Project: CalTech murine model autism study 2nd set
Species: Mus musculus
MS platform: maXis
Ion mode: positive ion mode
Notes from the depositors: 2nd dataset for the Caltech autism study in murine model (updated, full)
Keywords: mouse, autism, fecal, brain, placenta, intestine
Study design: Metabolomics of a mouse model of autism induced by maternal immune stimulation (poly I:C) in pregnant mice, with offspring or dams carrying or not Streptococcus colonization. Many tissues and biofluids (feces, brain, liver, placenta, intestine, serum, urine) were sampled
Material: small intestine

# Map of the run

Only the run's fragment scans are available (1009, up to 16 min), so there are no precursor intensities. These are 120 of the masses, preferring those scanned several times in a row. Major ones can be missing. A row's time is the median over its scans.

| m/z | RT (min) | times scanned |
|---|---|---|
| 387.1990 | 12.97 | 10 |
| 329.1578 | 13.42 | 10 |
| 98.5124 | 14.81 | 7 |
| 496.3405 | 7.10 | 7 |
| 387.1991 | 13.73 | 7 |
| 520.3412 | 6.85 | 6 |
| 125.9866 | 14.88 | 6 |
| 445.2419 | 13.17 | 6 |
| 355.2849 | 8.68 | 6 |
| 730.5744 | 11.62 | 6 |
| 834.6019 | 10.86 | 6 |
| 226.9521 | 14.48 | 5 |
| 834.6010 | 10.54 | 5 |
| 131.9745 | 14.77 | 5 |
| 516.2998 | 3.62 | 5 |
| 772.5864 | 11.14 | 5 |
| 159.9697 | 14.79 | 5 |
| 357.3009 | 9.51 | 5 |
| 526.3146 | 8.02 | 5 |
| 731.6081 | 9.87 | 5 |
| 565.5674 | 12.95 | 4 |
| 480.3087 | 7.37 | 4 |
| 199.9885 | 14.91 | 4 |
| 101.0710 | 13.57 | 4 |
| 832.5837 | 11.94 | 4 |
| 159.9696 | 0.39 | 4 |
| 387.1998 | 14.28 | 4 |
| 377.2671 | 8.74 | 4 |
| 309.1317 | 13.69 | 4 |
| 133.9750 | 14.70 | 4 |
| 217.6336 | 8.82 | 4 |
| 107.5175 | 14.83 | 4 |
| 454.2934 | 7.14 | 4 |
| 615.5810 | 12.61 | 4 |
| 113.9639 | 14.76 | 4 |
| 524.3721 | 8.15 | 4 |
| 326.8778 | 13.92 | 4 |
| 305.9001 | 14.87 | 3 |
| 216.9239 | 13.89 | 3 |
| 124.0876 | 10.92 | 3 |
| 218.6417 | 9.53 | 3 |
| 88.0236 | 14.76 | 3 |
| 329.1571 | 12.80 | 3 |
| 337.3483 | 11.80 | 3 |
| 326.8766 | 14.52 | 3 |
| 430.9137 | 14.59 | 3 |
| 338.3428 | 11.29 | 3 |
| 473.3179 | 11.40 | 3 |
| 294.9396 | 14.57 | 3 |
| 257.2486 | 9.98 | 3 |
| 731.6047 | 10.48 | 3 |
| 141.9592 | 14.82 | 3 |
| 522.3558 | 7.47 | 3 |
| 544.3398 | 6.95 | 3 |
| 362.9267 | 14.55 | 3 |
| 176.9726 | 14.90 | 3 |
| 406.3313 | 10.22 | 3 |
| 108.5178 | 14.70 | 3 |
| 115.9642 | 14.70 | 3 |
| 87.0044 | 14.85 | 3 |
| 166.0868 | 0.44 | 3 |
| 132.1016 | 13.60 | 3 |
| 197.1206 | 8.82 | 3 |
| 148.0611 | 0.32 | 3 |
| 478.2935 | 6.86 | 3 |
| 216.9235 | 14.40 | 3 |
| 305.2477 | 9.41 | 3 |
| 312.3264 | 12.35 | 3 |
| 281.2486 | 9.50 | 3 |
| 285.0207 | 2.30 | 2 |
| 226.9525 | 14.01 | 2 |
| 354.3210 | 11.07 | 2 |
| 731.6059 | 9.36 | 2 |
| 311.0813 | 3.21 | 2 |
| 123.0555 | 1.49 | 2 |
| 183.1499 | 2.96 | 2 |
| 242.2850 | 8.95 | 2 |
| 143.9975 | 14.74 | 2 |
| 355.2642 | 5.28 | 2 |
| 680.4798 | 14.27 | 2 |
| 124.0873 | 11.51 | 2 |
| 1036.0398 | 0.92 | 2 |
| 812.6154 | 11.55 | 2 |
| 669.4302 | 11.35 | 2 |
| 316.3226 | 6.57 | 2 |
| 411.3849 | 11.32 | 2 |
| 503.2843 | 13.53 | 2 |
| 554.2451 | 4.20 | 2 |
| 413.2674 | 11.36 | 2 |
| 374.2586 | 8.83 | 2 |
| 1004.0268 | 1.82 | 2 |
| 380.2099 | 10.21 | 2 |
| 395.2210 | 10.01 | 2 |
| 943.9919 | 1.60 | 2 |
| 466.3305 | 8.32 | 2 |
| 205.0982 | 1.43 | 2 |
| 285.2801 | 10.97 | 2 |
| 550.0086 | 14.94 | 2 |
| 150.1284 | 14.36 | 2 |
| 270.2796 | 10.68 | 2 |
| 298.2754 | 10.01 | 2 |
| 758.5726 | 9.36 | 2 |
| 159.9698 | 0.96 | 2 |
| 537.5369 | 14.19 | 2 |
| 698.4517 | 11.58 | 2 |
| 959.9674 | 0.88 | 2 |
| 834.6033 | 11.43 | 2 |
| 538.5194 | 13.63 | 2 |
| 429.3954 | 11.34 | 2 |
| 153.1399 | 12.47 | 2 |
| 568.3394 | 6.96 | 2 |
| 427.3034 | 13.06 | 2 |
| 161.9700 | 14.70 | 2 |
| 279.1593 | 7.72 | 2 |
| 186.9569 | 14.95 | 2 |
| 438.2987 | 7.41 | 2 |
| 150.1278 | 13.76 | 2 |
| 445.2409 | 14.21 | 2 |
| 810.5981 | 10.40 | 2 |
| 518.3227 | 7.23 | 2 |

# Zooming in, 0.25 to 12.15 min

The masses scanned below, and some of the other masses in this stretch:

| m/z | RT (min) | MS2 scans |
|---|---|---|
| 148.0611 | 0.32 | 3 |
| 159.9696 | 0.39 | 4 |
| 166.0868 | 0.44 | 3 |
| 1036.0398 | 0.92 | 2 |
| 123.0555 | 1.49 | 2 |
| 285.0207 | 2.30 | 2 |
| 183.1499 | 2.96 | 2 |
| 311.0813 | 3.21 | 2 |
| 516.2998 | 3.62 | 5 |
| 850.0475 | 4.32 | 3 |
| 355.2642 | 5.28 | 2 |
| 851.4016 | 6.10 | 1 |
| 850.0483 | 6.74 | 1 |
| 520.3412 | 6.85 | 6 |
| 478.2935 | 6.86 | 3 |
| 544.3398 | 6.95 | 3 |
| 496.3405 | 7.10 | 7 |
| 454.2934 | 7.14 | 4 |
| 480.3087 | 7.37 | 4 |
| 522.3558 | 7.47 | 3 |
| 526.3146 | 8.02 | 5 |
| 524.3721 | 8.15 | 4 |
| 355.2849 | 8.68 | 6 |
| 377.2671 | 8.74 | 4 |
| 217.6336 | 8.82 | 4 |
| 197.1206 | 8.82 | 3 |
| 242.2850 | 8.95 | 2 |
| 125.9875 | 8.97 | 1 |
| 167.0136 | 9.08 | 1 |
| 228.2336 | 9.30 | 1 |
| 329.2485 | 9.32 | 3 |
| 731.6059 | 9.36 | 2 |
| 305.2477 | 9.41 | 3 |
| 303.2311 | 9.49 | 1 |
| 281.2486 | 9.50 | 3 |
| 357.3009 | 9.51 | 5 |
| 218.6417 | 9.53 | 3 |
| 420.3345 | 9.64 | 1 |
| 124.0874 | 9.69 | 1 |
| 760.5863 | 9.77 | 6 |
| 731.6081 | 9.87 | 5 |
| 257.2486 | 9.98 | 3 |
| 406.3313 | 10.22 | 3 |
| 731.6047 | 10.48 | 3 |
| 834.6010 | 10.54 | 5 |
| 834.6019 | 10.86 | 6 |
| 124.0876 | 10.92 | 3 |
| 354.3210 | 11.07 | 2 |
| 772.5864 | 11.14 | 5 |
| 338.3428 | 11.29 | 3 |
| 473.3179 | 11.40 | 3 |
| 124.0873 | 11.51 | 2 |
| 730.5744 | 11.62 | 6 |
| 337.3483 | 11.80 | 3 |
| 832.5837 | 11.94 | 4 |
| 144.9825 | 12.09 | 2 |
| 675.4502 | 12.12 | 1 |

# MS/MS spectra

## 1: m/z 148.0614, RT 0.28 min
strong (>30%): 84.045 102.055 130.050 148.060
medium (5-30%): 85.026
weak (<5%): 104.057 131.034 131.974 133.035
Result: Putatively glutamic acid (C5H9NO4, [M+H]+): C(=O)(O)C(N)CCC(=O)O.
Fragment ions: 84.045 = C4H6NO+ (CH2O2 + H2O lost) | 102.055 = C4H8NO2+ (CH2O2 lost) | 130.050 = C5H8NO3+ (H2O lost) | 131.034 = C5H7O4+ (NH3 lost) | 148.060 = C5H10NO4+ precursor

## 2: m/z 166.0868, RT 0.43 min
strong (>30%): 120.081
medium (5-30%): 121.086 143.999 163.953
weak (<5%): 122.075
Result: Likely formula C9H11NO2 ([M+H]+, ion C9H12NO2+).
Possible structures for C9H11NO2 [M+H]+ (probability): 27% Phenylalanine, NC(Cc1ccccc1)C(=O)O | 73% none of these
Fragment ions: 120.081 = C8H10N+ (CH2O2 lost)

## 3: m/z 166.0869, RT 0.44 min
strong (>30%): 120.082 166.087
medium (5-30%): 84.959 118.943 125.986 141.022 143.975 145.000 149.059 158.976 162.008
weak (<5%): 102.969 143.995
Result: Phenylalanine, NC(Cc1ccccc1)C(=O)O or a close isomer (C9H11NO2, [M+H]+).
Possible structures for C9H11NO2 [M+H]+ (probability): 48% Phenylalanine, NC(Cc1ccccc1)C(=O)O | 52% none of these
Fragment ions: 120.082 = C8H10N+ (CH2O2 lost) | 149.059 = C9H9O2+ (NH3 lost) | 166.087 = C9H12NO2+ precursor

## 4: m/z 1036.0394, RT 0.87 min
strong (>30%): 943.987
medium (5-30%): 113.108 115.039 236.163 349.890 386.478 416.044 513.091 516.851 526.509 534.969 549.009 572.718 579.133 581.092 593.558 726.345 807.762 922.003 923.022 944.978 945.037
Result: Precursor loses C3H9NO2 to 944.978.

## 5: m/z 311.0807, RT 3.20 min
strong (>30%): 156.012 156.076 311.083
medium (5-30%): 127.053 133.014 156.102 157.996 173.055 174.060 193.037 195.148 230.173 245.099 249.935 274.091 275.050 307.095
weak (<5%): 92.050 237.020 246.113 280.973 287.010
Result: Sulfadimethoxine, COc1cc(NS(=O)(=O)c2ccc(N)cc2)nc(OC)n1 or a close isomer (C12H14N4O4S, [M+H]+).
Possible structures for C12H14N4O4S [M+H]+ (probability): 33% Sulfadimethoxine, COc1cc(NS(=O)(=O)c2ccc(N)cc2)nc(OC)n1 | 10% Sulfadoxine, COc1ncnc(NS(=O)(=O)c2ccc(N)cc2)c1OC | 4% sulphamoprine, COc1cc(OC)nc(NS(=O)(=O)c2ccc(N)cc2)n1 | 53% none of these
Fragment ions: 92.050 = C6H6N+ | 156.012 = C6H6NO2S+ | 156.076 = C6H10N3O2+ | 173.055 = C6H9N2O4+ | 174.060 = C7H12NO2S+ | 311.083 = C12H15N4O4S+ precursor

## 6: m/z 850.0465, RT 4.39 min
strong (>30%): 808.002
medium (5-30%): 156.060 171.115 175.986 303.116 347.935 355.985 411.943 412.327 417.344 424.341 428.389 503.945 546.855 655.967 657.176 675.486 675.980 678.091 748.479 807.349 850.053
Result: Precursor loses C3H6 to 808.002.

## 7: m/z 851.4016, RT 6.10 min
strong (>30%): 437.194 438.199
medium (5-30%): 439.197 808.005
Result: Ion formula probably C48H60NaO12+.

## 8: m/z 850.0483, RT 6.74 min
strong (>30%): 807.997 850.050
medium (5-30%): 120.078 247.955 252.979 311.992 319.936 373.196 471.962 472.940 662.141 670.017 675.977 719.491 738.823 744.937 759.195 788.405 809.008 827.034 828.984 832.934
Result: Precursor loses C3H6 to 807.997.

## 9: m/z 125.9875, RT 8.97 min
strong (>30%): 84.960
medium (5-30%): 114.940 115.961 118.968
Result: Ion formula probably C3H6Cl2N+.
Fragment ions: 84.960 = CH3Cl2+ (C2H3N lost)

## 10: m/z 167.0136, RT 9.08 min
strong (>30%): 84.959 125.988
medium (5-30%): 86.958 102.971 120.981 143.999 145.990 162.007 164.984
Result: Probably not a sample metabolite as such: manganese adduct ion, MnC6H10NO+.

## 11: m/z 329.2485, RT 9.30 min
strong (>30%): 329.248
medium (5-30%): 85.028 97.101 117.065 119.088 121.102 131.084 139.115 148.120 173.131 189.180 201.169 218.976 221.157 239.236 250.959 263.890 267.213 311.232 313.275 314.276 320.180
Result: Ion formula probably C22H33O2+.

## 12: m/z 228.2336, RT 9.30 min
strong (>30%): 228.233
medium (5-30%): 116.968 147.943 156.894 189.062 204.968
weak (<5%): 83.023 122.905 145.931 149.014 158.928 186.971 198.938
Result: Ion formula probably C14H30NO+. This scan alone may not settle the call.

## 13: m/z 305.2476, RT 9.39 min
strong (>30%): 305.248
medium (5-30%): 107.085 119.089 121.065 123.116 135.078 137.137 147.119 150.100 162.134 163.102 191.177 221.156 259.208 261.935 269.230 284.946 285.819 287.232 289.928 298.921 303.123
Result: The ion is C20H33O2+. Some main peaks are unassigned, so the spectrum may be mixed.

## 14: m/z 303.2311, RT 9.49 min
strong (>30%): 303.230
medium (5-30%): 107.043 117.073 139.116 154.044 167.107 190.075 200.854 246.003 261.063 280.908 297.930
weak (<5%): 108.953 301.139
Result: Ion formula probably C20H31O2+. This scan alone may not settle the call.

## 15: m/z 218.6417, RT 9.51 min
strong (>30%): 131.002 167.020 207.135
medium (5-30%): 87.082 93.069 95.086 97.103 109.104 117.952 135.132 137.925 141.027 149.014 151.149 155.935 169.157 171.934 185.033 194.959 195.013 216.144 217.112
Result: Not annotated.

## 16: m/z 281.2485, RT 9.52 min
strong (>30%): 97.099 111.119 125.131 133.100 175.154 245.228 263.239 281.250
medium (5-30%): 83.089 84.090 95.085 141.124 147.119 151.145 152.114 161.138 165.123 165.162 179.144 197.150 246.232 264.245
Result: The ion is C18H33O2+.

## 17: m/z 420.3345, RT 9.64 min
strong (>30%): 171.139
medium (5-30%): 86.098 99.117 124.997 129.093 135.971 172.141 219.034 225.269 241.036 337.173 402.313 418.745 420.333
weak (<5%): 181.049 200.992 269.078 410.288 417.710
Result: Tentatively Triethylene glycol bis(2-ethylhexanoate), CCCCC(CC)C(=O)OCCOCCOCCOC(=O)C(CC)CCCC or a related isomer (C22H42O6, [M+NH4]+). This scan alone may not settle the call.
Possible structures for C22H42O6 [M+NH4]+ (probability): 27% Triethylene glycol bis(2-ethylhexanoate), CCCCC(CC)C(=O)OCCOCCOCCOC(=O)C(CC)CCCC | 73% none of these
Fragment ions: 99.117 = C7H15+ | 171.139 = C10H19O2+ | 420.333 = C22H46NO6+ precursor

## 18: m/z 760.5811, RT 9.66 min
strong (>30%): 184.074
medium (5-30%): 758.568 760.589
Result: Likely formula C42H82NO8P ([M+H]+, ion C42H83NO8P+).
Fragment ions: 184.074 = C5H15NO4P+ | 760.589 = C42H83NO8P+ precursor

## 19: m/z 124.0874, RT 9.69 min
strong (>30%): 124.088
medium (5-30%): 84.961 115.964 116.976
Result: Ion formula probably C6H10N3+.

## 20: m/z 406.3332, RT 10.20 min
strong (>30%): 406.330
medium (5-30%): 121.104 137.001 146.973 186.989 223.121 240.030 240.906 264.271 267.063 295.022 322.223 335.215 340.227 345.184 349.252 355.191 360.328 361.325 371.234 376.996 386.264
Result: Ion formula probably C25H44NO3+.

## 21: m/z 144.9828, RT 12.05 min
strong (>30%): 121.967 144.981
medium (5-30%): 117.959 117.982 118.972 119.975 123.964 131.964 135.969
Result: Ion formula probably C2H7ClO3P+. This scan alone may not settle the call. Some main peaks are unassigned, so the spectrum may be mixed.

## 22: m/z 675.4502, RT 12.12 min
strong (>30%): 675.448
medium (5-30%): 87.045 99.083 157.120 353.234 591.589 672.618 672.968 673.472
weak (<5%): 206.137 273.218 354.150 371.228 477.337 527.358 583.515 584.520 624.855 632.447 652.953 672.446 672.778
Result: Precursor loses HNCO to 632.447.

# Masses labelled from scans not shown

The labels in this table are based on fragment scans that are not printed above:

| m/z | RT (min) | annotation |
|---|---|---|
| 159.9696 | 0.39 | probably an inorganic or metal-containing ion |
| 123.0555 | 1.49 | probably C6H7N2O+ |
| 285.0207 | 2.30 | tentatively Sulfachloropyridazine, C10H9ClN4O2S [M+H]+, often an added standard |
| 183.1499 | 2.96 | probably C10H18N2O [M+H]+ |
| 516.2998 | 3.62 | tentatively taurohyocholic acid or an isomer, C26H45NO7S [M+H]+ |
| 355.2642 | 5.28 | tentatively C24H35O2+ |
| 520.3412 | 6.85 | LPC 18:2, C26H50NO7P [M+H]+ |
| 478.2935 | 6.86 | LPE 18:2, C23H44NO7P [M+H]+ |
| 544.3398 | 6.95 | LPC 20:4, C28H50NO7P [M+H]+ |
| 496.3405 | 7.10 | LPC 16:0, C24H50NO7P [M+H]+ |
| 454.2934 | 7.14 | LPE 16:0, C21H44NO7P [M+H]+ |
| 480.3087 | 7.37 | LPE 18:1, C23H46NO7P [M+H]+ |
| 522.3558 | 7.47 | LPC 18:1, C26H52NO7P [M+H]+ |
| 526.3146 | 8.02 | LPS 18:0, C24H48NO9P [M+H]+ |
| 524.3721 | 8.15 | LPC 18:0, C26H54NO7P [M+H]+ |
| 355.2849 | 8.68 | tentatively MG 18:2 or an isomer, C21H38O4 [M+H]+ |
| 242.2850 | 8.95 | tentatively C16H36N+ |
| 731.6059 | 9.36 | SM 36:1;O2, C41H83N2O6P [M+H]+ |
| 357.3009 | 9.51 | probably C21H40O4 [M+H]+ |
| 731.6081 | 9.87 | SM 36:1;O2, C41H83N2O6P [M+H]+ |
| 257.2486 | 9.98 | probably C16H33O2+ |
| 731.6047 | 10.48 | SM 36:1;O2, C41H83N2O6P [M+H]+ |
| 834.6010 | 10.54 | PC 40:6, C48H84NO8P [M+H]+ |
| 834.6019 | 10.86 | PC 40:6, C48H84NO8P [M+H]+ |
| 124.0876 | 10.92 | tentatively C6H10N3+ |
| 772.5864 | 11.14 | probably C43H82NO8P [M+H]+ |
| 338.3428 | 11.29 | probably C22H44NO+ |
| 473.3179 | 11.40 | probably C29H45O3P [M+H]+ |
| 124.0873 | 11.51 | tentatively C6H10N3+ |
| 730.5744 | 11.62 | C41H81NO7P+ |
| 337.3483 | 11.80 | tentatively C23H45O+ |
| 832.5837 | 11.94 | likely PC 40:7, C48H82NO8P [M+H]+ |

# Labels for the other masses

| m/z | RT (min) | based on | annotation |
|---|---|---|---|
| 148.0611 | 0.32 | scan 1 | putatively glutamic acid, C5H9NO4 [M+H]+ |
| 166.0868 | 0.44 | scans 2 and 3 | Phenylalanine or an isomer, C9H11NO2 [M+H]+ |
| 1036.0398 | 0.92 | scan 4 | no label |
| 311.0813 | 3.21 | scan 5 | Sulfadimethoxine or an isomer, C12H14N4O4S [M+H]+, often an added standard |
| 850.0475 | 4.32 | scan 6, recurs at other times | no label (perhaps background, or a peak's tail) |
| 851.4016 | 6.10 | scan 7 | tentatively C48H60NaO12+ |
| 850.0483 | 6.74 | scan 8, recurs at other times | no label (perhaps background, or a peak's tail) |
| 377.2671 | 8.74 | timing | probably [M+Na]+ of the molecule that gives 355.2849 (tentatively MG 18:2 or an isomer) |
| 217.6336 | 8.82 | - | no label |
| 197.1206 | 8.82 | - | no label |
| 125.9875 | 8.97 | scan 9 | tentatively C3H6Cl2N+ |
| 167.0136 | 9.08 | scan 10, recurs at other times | probably a manganese adduct ion (perhaps background, or a peak's tail) |
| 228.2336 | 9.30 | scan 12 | tentatively C14H30NO+ |
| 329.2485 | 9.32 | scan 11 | tentatively C22H33O2+ |
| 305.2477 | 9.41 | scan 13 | probably C20H33O2+ (the spectrum may be mixed) |
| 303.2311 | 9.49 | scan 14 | tentatively C20H31O2+ |
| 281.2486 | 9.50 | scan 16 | probably C18H33O2+ |
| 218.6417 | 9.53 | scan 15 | no label |
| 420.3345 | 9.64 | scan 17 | tentatively Triethylene glycol bis(2-ethylhexanoate) or an isomer, C22H42O6 [M+NH4]+, usually a lab contaminant |
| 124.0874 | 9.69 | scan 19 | tentatively C6H10N3+ |
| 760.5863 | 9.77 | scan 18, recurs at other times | probably C42H82NO8P [M+H]+ (perhaps background, or a peak's tail) |
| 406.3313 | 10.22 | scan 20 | tentatively C25H44NO3+ |
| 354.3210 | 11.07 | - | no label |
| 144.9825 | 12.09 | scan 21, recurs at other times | tentatively C2H7ClO3P+ (the spectrum may be mixed) (perhaps background, or a peak's tail) |
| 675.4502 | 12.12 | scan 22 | no label |

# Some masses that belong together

- At 8.68 min, 2 masses probably come from one molecule, tentatively MG 18:2 or an isomer (C21H38O4): 355.2849 [M+H]+ and 377.2671 [M+Na]+.